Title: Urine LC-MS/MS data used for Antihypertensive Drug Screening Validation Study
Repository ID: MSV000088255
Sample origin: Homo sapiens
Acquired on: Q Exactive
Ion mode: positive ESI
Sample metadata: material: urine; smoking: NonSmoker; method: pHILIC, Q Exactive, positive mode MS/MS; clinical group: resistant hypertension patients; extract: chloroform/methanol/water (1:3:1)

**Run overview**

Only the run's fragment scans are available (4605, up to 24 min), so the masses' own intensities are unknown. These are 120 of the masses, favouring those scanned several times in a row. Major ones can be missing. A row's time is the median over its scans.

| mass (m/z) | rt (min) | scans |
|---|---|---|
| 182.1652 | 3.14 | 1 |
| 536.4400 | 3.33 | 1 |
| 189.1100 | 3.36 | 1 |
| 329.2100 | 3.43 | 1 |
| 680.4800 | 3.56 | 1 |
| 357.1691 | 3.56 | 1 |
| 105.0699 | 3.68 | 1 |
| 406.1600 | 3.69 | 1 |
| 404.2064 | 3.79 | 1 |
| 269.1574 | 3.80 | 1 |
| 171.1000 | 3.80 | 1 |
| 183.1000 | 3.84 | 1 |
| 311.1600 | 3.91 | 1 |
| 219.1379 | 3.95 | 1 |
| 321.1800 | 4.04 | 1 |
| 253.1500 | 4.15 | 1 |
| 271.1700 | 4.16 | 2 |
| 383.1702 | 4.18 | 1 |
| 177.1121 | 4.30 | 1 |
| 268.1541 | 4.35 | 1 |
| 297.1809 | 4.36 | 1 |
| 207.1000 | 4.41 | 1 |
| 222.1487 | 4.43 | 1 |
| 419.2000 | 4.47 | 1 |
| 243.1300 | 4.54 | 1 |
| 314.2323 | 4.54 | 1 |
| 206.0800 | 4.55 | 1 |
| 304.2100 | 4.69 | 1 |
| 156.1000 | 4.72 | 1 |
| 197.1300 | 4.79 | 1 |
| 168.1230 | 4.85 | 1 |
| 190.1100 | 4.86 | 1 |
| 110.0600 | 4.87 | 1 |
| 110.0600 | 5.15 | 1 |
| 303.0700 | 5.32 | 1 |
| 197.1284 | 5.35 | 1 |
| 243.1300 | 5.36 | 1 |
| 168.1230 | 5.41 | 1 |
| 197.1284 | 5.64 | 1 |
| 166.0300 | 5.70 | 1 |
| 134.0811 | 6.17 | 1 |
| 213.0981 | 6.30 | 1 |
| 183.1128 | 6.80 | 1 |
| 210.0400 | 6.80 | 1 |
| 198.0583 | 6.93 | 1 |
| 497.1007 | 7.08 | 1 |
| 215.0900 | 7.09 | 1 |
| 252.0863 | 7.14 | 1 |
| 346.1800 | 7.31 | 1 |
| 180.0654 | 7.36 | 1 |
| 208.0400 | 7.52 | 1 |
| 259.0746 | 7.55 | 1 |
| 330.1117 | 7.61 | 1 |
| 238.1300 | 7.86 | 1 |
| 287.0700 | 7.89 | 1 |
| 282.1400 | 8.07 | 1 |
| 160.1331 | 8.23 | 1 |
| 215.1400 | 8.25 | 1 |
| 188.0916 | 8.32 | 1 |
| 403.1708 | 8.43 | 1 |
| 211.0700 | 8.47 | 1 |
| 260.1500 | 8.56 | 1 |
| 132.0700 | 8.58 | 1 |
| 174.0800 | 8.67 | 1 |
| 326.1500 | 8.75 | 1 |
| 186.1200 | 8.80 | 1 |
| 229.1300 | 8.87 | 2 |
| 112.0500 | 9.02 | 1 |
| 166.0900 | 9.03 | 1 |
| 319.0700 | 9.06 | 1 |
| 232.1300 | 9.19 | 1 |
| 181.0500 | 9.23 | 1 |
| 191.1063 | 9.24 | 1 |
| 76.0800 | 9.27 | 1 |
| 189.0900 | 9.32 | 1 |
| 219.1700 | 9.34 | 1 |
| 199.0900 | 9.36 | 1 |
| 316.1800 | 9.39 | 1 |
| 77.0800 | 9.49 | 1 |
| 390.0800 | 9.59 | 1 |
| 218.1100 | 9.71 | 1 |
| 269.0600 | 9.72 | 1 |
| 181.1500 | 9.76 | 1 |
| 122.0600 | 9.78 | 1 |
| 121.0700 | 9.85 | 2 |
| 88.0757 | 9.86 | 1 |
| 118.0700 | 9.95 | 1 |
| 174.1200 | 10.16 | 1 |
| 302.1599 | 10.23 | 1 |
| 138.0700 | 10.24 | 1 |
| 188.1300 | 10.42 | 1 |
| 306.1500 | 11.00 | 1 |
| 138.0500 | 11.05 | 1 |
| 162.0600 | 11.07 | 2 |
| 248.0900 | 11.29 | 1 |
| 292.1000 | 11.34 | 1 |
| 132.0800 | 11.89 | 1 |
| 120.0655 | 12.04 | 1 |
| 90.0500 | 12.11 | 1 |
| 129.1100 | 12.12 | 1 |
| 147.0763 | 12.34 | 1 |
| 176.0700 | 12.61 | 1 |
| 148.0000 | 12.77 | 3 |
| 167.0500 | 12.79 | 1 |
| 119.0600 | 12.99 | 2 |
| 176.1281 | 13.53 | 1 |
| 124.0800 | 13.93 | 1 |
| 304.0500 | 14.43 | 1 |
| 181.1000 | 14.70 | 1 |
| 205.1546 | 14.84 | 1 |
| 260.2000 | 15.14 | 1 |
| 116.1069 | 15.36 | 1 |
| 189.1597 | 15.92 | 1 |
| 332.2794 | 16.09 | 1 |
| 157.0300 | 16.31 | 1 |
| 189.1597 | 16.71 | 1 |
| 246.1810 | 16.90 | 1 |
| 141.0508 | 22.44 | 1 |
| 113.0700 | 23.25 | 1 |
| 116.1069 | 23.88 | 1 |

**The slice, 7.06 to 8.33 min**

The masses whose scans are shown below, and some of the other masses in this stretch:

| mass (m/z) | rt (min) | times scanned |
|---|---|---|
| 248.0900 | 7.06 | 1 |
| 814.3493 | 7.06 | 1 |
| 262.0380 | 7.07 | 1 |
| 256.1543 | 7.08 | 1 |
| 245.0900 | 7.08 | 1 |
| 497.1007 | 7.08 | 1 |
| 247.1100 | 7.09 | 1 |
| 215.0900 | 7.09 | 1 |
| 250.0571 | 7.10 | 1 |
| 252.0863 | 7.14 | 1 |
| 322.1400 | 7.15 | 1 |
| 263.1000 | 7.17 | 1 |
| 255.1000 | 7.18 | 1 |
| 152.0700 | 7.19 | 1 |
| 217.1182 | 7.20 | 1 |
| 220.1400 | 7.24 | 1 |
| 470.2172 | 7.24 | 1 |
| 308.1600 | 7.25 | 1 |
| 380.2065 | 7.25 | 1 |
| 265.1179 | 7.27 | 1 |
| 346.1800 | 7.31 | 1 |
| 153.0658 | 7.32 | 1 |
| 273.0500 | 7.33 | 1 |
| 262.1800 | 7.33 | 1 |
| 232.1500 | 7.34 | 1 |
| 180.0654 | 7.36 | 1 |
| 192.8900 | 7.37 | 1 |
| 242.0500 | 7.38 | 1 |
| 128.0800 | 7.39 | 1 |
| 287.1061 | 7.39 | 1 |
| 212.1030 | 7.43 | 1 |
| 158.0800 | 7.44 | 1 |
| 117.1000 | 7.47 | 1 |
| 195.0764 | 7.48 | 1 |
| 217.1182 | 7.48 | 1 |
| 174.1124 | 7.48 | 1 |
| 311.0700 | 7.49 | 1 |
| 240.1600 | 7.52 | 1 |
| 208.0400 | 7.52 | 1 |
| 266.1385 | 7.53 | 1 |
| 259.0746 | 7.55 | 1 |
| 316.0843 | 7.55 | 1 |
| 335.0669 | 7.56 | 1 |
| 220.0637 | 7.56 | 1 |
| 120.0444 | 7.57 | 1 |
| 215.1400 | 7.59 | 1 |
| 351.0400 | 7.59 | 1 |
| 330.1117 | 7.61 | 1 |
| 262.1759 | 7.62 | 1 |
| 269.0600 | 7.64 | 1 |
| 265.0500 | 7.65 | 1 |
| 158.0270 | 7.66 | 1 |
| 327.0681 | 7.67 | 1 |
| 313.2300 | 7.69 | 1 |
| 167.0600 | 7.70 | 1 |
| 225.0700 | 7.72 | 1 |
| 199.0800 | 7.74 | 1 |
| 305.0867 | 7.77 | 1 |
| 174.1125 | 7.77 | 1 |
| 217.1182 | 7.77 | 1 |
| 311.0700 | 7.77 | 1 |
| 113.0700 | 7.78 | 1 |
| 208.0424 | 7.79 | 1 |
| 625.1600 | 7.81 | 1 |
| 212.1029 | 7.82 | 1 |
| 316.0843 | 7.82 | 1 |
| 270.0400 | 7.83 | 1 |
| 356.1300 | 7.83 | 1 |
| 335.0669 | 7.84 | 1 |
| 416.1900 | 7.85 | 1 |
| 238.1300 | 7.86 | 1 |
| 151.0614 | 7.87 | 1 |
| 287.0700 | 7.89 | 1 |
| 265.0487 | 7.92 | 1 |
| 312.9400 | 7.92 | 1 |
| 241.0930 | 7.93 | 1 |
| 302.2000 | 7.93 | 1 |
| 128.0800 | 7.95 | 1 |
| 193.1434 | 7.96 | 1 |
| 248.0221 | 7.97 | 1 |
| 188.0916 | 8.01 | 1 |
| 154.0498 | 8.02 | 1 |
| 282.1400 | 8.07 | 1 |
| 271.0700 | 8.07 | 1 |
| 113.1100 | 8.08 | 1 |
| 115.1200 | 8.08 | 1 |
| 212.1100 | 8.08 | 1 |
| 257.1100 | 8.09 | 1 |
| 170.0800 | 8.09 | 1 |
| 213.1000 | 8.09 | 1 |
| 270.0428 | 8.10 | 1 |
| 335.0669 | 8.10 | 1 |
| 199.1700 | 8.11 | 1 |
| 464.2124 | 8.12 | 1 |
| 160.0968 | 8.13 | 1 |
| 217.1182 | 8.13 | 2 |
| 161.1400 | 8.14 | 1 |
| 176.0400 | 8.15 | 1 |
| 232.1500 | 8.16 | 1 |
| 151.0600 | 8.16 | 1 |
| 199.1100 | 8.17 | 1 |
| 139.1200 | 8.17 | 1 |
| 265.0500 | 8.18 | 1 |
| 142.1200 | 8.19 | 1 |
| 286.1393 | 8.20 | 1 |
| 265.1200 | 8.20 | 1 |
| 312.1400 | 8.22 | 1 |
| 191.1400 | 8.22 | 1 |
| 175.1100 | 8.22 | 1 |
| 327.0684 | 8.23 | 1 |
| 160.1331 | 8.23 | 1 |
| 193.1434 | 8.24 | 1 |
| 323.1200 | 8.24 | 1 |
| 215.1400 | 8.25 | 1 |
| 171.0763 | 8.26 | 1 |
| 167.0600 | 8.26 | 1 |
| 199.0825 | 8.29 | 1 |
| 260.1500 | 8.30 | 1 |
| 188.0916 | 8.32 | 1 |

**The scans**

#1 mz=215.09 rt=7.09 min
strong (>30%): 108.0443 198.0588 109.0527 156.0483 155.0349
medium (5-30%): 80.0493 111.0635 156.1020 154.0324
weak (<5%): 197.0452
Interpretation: By mass alone: 108.0443 C6H6NO+, 80.0493 C5H6N+. Formula: undetermined. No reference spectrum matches.

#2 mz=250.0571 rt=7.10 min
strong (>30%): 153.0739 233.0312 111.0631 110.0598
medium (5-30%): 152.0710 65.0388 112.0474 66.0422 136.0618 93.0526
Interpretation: Ion formula C8H13N2O5S+; adduct and structure open. The selected precursor is its M+1 isotope peak.

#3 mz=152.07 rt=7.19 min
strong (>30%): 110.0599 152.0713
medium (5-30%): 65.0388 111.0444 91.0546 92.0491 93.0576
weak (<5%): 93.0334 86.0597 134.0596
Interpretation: Fragments: 134.0596 C8H8NO+, 111.0444 C6H7O2+, 110.0599 C6H8NO+, 93.0334 C6H5O+, 92.0491 C6H6N+, 65.0388 C5H5+. Neutral formula C8H9NO2 ([M+H]+); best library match 2-Acetamidophenol, SMILES CC(=O)Nc1ccccc1O. Alternative with the same formula: Acetaminophen (CC(=O)Nc1ccc(O)cc1).

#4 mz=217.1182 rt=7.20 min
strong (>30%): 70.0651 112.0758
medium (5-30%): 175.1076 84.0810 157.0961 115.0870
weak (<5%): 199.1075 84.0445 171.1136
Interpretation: C9H16N2O4, seen as [M+H]+. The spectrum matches 2,5-Bis(acetylamino)pentanoic acid, CC(=O)NCCCC(NC(C)=O)C(=O)O (MSI level 2).

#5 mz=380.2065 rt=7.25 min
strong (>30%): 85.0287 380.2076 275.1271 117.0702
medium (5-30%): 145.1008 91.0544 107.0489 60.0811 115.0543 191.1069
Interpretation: By mass alone: 145.1008 C11H13+, 117.0702 C9H9+, 107.0489 C7H7O+, 91.0544 C7H7+, 85.0287 C4H5O2+. Formula: undetermined. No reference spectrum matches.

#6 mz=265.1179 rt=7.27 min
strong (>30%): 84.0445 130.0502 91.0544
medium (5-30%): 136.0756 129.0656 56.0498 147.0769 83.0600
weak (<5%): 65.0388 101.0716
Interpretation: Peaks explained: 130.0502 C5H8NO3+, 84.0445 C4H6NO+. C13H16N2O4, seen as [M+H]+. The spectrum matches Phenylacetylglutamine, NC(=O)CCC(NC(=O)Cc1ccccc1)C(=O)O (MSI level 2).

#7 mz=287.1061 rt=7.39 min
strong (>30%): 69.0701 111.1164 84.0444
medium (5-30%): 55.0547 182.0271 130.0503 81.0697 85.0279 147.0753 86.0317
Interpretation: By mass alone: 111.1164 C8H15+, 85.0279 C4H5O2+, 84.0444 C4H6NO+, 81.0697 C6H9+, 69.0701 C5H9+. Formula: undetermined. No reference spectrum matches.

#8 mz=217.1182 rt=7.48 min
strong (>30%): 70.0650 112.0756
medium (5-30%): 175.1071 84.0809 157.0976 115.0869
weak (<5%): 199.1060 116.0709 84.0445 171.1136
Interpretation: Assigned ions: 175.1071 C7H15N2O3+, 157.0976 C7H13N2O2+, 115.0869 C5H11N2O+, 112.0756 C6H10NO+, 84.0809 C5H10N+, 70.0650 C4H8N+. C9H16N2O4, seen as [M+H]+. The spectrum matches 2,5-Bis(acetylamino)pentanoic acid, N(C(C)=O)C(CCCNC(C)=O)C(=O)O (MSI level 2).

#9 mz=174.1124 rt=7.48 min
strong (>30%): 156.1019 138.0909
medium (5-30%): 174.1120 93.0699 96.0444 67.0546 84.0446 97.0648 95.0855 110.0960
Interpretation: Fragments: 156.1019 C8H14NO2+, 138.0909 C8H12NO+, 93.0699 C7H9+, 67.0546 C5H7+. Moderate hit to swainsonine, OC1CN2CCCC(O)C2C1O; C8H15NO3 as [M+H]+. The formula is firmer than the structure.

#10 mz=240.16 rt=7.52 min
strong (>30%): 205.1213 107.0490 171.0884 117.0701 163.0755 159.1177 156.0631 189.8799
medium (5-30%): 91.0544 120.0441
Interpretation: By mass alone: 107.0490 C7H7O+, 91.0544 C7H7+. Formula: undetermined. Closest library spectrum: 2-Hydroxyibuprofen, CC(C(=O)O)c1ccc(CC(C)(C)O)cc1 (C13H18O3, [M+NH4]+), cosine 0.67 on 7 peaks; too weak to name it.

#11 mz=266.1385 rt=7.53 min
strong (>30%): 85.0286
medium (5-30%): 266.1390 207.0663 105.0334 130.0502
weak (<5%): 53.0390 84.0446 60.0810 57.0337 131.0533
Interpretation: Characteristic ions: 105.0334 benzoyl, 85.0286 acylcarnitine marker, 60.0810 protonated trimethylamine. Level 2: Benzoyl-carnitine | C14H20NO4 | [M]+ | C[N+](C)(C)CC(CC(=O)O)OC(=O)c1ccccc1

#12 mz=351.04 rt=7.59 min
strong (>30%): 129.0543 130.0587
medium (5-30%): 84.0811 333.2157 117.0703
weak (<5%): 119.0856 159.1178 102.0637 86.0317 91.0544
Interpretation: By mass alone: 129.0543 C6H9O3+, 84.0811 C5H10N+. Formula: undetermined. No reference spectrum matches.

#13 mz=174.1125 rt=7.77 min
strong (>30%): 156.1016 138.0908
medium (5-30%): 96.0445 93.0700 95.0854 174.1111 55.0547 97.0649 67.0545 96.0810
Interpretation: Losses: H2O (water) to 156.1016, H4O2 (two waters) to 138.0908. [M+H]+ of C8H15NO3. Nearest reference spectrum swainsonine, OC1CN2CCCC(O)C2C1O; the fit is partial, so an isomer is as likely.

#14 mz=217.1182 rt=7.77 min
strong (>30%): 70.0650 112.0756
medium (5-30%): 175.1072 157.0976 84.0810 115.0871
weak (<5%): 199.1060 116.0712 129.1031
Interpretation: Peaks explained: 112.0756 C6H10NO+, 70.0650 C4H8N+. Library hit: 2,5-Bis(acetylamino)pentanoic acid; C9H16N2O4; [M+H]+; CC(=O)NCCCC(NC(C)=O)C(=O)O.

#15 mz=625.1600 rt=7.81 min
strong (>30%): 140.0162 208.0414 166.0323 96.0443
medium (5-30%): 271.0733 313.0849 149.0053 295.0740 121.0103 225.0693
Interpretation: By mass alone: 96.0443 C5H6NO+. Formula: undetermined. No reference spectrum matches.

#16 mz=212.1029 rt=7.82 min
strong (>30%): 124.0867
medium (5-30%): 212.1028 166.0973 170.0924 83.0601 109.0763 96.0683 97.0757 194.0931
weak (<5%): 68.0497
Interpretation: Assigned product ions: 170.0924 C7H12N3O2+, 166.0973 C8H12N3O+, 124.0867 C6H10N3+. Level 3: C9H13N3O3 | [M+H]+ | N-Acetyl-3-methylhistidine or isomer | CC(=O)NC(Cc1cncn1C)C(=O)O

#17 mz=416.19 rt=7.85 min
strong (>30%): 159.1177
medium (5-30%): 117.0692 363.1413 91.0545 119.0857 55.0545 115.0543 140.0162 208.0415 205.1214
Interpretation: By mass alone: 119.0857 C9H11+, 115.0543 C9H7+, 91.0545 C7H7+, 55.0545 C4H7+. Formula: undetermined. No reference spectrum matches.

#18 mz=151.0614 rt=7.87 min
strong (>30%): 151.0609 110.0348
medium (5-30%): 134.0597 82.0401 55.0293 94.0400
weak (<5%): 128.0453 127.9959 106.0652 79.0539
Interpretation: Fragment formulas: 110.0348 C4H4N3O+, 82.0401 C3H4N3+. Level 3: C6H6N4O | [M+H]+ | 6-methoxy-9H-purine or isomer | COc1ncnc2[nH]cnc12

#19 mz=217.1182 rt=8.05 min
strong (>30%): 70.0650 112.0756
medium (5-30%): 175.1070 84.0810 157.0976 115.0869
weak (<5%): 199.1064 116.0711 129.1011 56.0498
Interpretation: Assigned ions: 112.0756 C6H10NO+, 70.0650 C4H8N+. [M+H]+ of 2,5-Bis(acetylamino)pentanoic acid (C9H16N2O4); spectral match. CC(=O)NCCCC(NC(C)=O)C(=O)O

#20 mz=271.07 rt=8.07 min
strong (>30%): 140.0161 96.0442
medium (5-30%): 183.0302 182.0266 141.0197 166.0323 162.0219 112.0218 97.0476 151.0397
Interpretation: By mass alone: 96.0442 C5H6NO+. Formula: undetermined. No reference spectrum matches.

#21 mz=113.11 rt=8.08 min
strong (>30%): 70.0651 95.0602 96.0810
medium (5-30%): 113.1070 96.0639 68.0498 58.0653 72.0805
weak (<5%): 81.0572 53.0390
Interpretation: Formula: undetermined. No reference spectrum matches.

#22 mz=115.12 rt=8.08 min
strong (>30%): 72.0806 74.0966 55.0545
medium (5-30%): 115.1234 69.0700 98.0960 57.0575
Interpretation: Formula: undetermined. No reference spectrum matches.

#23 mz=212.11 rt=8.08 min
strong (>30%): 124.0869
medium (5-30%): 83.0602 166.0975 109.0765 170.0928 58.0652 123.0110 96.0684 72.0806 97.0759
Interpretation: By mass alone: 83.0602 C4H7N2+, 72.0806 C4H10N+, 58.0652 C3H8N+. Formula: undetermined. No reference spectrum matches.

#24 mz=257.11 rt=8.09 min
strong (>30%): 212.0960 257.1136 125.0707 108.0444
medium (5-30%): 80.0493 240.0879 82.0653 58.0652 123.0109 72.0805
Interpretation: By mass alone: 82.0653 C5H8N+, 80.0493 C5H6N+, 72.0805 C4H10N+, 58.0652 C3H8N+. Formula: undetermined. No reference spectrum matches.

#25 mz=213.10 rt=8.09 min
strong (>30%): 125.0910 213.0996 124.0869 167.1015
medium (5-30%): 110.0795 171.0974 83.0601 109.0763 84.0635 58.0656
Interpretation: By mass alone: 124.0869 C6H10N3+, 109.0763 C6H9N2+, 83.0601 C4H7N2+, 58.0656 C3H8N+. Formula: undetermined. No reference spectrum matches.

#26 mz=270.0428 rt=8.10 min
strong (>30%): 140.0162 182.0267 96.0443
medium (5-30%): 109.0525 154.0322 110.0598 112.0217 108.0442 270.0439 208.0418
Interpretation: By mass alone: 110.0598 C6H8NO+, 108.0442 C6H6NO+, 96.0443 C5H6NO+. Formula: undetermined. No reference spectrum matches.

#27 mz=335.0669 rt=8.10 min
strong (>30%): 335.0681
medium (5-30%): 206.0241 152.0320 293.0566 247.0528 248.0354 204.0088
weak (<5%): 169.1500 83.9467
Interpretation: Formula: undetermined. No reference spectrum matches.

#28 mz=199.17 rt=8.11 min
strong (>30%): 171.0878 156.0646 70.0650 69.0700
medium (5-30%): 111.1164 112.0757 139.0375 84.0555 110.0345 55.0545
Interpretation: By mass alone: 111.1164 C8H15+, 69.0700 C5H9+, 55.0545 C4H7+. Formula: undetermined. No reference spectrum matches.

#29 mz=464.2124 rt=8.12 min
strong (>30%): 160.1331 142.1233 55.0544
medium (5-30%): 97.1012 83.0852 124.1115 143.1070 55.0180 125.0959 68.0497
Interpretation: By mass alone: 160.1331 C8H18NO2+, 143.1070 C8H15O2+, 97.1012 C7H13+, 83.0852 C6H11+, 55.0544 C4H7+. Formula: undetermined. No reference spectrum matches.

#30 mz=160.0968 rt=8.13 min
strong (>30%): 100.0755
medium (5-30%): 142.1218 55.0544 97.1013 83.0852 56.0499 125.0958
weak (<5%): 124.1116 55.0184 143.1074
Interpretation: By mass alone: 100.0755 C5H10NO+, 97.1013 C7H13+, 83.0852 C6H11+, 56.0499 C3H6N+, 55.0544 C4H7+. Formula: undetermined. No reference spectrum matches.

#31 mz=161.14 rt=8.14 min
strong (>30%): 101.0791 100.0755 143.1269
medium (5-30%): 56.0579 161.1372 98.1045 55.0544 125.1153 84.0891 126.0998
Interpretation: By mass alone: 100.0755 C5H10NO+. Formula: undetermined. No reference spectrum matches.

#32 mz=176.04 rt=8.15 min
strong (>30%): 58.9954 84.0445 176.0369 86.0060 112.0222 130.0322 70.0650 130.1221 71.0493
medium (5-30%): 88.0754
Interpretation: Formula: undetermined. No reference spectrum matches.

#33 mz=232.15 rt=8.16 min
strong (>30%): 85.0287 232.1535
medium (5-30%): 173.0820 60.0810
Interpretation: By mass alone: 60.0810 C3H10N+. Formula: undetermined. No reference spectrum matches.

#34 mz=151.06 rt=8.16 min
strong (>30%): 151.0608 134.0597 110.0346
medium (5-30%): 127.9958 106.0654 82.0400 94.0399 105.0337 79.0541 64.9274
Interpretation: By mass alone: 110.0346 C4H4N3O+, 94.0399 C4H4N3+, 82.0400 C3H4N3+. Formula: undetermined. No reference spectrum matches.

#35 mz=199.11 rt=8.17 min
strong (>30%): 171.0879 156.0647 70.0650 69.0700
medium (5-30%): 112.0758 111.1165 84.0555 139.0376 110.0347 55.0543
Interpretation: By mass alone: 111.1165 C8H15+, 69.0700 C5H9+, 55.0543 C4H7+. Formula: undetermined. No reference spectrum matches.

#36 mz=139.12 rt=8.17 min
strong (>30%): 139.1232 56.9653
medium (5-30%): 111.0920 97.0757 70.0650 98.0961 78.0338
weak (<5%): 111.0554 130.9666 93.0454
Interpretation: Formula: undetermined. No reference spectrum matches.

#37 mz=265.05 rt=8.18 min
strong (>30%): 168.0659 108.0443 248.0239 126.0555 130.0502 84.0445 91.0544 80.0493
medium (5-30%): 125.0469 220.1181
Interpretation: By mass alone: 168.0659 C8H10NO3+, 130.0502 C5H8NO3+, 108.0443 C6H6NO+, 84.0445 C4H6NO+, 80.0493 C5H6N+. Formula: undetermined. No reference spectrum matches.

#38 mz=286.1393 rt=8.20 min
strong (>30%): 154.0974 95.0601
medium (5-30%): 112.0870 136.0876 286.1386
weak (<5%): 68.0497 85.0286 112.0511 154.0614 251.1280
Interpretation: By mass alone: 154.0974 C7H12N3O+, 112.0870 C5H10N3+, 95.0601 C5H7N2+. Formula: undetermined. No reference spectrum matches.

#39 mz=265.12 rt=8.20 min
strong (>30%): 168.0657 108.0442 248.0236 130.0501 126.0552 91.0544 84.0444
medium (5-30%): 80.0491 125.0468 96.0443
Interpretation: By mass alone: 168.0657 C8H10NO3+, 130.0501 C5H8NO3+, 126.0552 C6H8NO2+, 108.0442 C6H6NO+, 91.0544 C7H7+. Formula: undetermined. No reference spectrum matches.

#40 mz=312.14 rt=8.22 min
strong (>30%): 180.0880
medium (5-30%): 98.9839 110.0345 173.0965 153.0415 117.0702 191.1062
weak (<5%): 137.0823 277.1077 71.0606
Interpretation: By mass alone: 117.0702 C9H9+, 110.0345 C4H4N3O+. Formula: undetermined. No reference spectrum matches.

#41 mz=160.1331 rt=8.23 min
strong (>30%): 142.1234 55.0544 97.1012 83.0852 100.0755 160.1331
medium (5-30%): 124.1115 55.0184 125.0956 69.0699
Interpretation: Assigned product ions: 142.1234 C8H16NO+, 55.0544 C4H7+. [M+H]+, C8H17NO2, CC(C)CC(CN)CC(=O)O, Pregabalin [level 2]

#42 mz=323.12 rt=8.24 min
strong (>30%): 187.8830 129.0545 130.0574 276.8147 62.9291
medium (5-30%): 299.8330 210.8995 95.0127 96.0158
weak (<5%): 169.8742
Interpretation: By mass alone: 129.0545 C6H9O3+, 95.0127 C5H3O2+. Formula: undetermined. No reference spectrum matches.

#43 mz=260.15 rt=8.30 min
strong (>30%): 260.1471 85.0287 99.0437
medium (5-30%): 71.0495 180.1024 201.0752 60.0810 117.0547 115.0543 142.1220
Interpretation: Peaks explained: 99.0437 C5H7O2+, 85.0287 C4H5O2+. Fragments are those of a acylcarnitine. Mass fits CAR 5:1;O, C12H21NO5, as [M+H]+.

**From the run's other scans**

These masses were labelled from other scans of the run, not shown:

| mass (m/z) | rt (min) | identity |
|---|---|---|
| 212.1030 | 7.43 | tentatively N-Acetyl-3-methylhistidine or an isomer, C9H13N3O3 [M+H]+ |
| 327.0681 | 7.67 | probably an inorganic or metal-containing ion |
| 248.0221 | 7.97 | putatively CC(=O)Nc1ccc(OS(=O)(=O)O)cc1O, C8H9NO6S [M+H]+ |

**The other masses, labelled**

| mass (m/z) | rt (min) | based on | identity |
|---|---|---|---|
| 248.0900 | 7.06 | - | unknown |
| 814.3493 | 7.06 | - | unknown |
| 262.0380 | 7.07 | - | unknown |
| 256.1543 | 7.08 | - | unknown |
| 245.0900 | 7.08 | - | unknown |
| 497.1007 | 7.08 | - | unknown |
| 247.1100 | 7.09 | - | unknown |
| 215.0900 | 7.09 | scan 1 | unknown |
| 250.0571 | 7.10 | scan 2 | perhaps an isotope peak of C8H13N2O5S+ |
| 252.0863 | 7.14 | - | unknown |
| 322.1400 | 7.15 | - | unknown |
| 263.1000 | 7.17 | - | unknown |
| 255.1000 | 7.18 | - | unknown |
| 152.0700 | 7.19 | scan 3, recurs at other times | putatively 2-Acetamidophenol or an isomer, C8H9NO2 [M+H]+ (perhaps background, or a peak's tail) |
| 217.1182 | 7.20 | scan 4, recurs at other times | putatively 2,5-Bis(acetylamino)pentanoic acid, C9H16N2O4 [M+H]+ (perhaps background, or a peak's tail) |
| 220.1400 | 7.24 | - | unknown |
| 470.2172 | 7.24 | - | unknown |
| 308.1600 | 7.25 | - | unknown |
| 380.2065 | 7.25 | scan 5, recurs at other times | unknown (perhaps background, or a peak's tail) |
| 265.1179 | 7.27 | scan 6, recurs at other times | putatively Phenylacetylglutamine, C13H16N2O4 [M+H]+ (perhaps background, or a peak's tail) |
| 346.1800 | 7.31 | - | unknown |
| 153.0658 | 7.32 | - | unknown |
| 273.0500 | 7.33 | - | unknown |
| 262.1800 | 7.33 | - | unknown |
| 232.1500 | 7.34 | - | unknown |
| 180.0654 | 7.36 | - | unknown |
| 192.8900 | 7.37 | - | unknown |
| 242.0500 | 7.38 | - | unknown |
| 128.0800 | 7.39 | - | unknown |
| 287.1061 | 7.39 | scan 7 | unknown |
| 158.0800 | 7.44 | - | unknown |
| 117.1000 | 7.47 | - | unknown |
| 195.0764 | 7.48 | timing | probably [M+H-NH3]+ of the molecule that gives 212.1030 (tentatively N-Acetyl-3-methylhistidine or an isomer) |
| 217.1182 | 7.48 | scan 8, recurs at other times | putatively 2,5-Bis(acetylamino)pentanoic acid, C9H16N2O4 [M+H]+ (perhaps background, or a peak's tail) |
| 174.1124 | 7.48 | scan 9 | tentatively swainsonine or an isomer, C8H15NO3 [M+H]+ |
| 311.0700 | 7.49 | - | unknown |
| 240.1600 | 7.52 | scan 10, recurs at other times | unknown (perhaps background, or a peak's tail) |
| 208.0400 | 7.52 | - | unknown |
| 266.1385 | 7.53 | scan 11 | putatively Benzoyl-carnitine, C14H20NO4 [M]+ |
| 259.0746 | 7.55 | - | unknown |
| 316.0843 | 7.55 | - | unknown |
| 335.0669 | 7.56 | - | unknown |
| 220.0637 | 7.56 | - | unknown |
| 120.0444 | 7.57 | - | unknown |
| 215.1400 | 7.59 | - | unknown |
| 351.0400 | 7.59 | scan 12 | unknown |
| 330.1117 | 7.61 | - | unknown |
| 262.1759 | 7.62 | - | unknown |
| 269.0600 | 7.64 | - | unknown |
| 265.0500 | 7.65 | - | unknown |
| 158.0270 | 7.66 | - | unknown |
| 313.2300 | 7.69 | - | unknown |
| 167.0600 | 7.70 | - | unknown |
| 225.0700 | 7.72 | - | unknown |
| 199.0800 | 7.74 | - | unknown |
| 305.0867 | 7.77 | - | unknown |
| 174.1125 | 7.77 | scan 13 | tentatively swainsonine or an isomer, C8H15NO3 [M+H]+ |
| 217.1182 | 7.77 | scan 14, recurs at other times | putatively 2,5-Bis(acetylamino)pentanoic acid, C9H16N2O4 [M+H]+ (perhaps background, or a peak's tail) |
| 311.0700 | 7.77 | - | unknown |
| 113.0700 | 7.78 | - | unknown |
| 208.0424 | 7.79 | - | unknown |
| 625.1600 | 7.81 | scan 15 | unknown |
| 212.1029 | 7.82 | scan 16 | tentatively N-Acetyl-3-methylhistidine or an isomer, C9H13N3O3 [M+H]+ |
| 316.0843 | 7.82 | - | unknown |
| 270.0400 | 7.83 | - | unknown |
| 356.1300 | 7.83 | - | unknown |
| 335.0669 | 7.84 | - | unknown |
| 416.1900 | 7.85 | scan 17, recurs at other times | unknown (perhaps background, or a peak's tail) |
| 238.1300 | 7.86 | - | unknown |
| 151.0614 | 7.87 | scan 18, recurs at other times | tentatively 6-methoxy-9H-purine or an isomer, C6H6N4O [M+H]+ (perhaps background, or a peak's tail) |
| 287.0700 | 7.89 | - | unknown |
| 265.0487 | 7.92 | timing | probably [M+NH4]+ of the molecule that gives 248.0221 (putatively CC(=O)Nc1ccc(OS(=O)(=O)O)cc1O) |
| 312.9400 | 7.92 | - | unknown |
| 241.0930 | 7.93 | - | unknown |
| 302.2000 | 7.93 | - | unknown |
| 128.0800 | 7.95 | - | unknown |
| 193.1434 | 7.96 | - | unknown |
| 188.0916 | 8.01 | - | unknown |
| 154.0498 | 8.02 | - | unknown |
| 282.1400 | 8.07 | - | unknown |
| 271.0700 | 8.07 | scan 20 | unknown |
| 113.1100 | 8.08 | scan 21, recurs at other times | unknown (perhaps background, or a peak's tail) |
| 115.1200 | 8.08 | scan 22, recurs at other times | unknown (perhaps background, or a peak's tail) |
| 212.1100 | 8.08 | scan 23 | unknown |
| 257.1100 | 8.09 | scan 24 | unknown |
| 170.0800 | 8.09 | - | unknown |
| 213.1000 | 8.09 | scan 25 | unknown |
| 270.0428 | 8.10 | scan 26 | unknown |
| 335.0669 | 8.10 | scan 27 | unknown |
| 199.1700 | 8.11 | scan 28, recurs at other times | unknown (perhaps background, or a peak's tail) |
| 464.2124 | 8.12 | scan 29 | unknown |
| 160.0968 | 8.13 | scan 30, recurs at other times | unknown (perhaps background, or a peak's tail) |
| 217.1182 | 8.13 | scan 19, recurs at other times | putatively 2,5-Bis(acetylamino)pentanoic acid, C9H16N2O4 [M+H]+ (perhaps background, or a peak's tail) |
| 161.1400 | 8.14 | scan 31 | unknown |
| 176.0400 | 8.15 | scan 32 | unknown |
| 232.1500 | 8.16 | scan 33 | unknown |
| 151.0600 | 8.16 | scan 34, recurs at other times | unknown (perhaps background, or a peak's tail) |
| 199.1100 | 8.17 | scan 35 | unknown |
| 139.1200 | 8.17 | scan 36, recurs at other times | unknown (perhaps background, or a peak's tail) |
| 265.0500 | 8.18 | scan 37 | unknown |
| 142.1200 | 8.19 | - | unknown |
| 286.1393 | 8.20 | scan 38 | unknown |
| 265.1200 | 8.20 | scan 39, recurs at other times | unknown (perhaps background, or a peak's tail) |
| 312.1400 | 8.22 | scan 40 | unknown |
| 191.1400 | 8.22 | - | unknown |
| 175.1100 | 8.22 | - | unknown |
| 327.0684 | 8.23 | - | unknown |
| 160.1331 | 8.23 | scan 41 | putatively Pregabalin, C8H17NO2 [M+H]+ |
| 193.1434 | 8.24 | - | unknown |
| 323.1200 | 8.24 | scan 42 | unknown |
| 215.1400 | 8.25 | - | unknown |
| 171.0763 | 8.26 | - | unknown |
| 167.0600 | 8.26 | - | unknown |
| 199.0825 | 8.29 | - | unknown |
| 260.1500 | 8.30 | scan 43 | CAR 5:1;O, C12H21NO5 [M+H]+ |
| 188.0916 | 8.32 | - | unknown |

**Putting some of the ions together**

- At 7.43 min, 2 masses probably come from one molecule, tentatively N-Acetyl-3-methylhistidine or an isomer (C9H13N3O3): 212.1030 [M+H]+ and 195.0764 [M+H-NH3]+.
- At 7.97 min, 2 masses probably come from one molecule, putatively CC(=O)Nc1ccc(OS(=O)(=O)O)cc1O (C8H9NO6S): 248.0221 [M+H]+ and 265.0487 [M+NH4]+.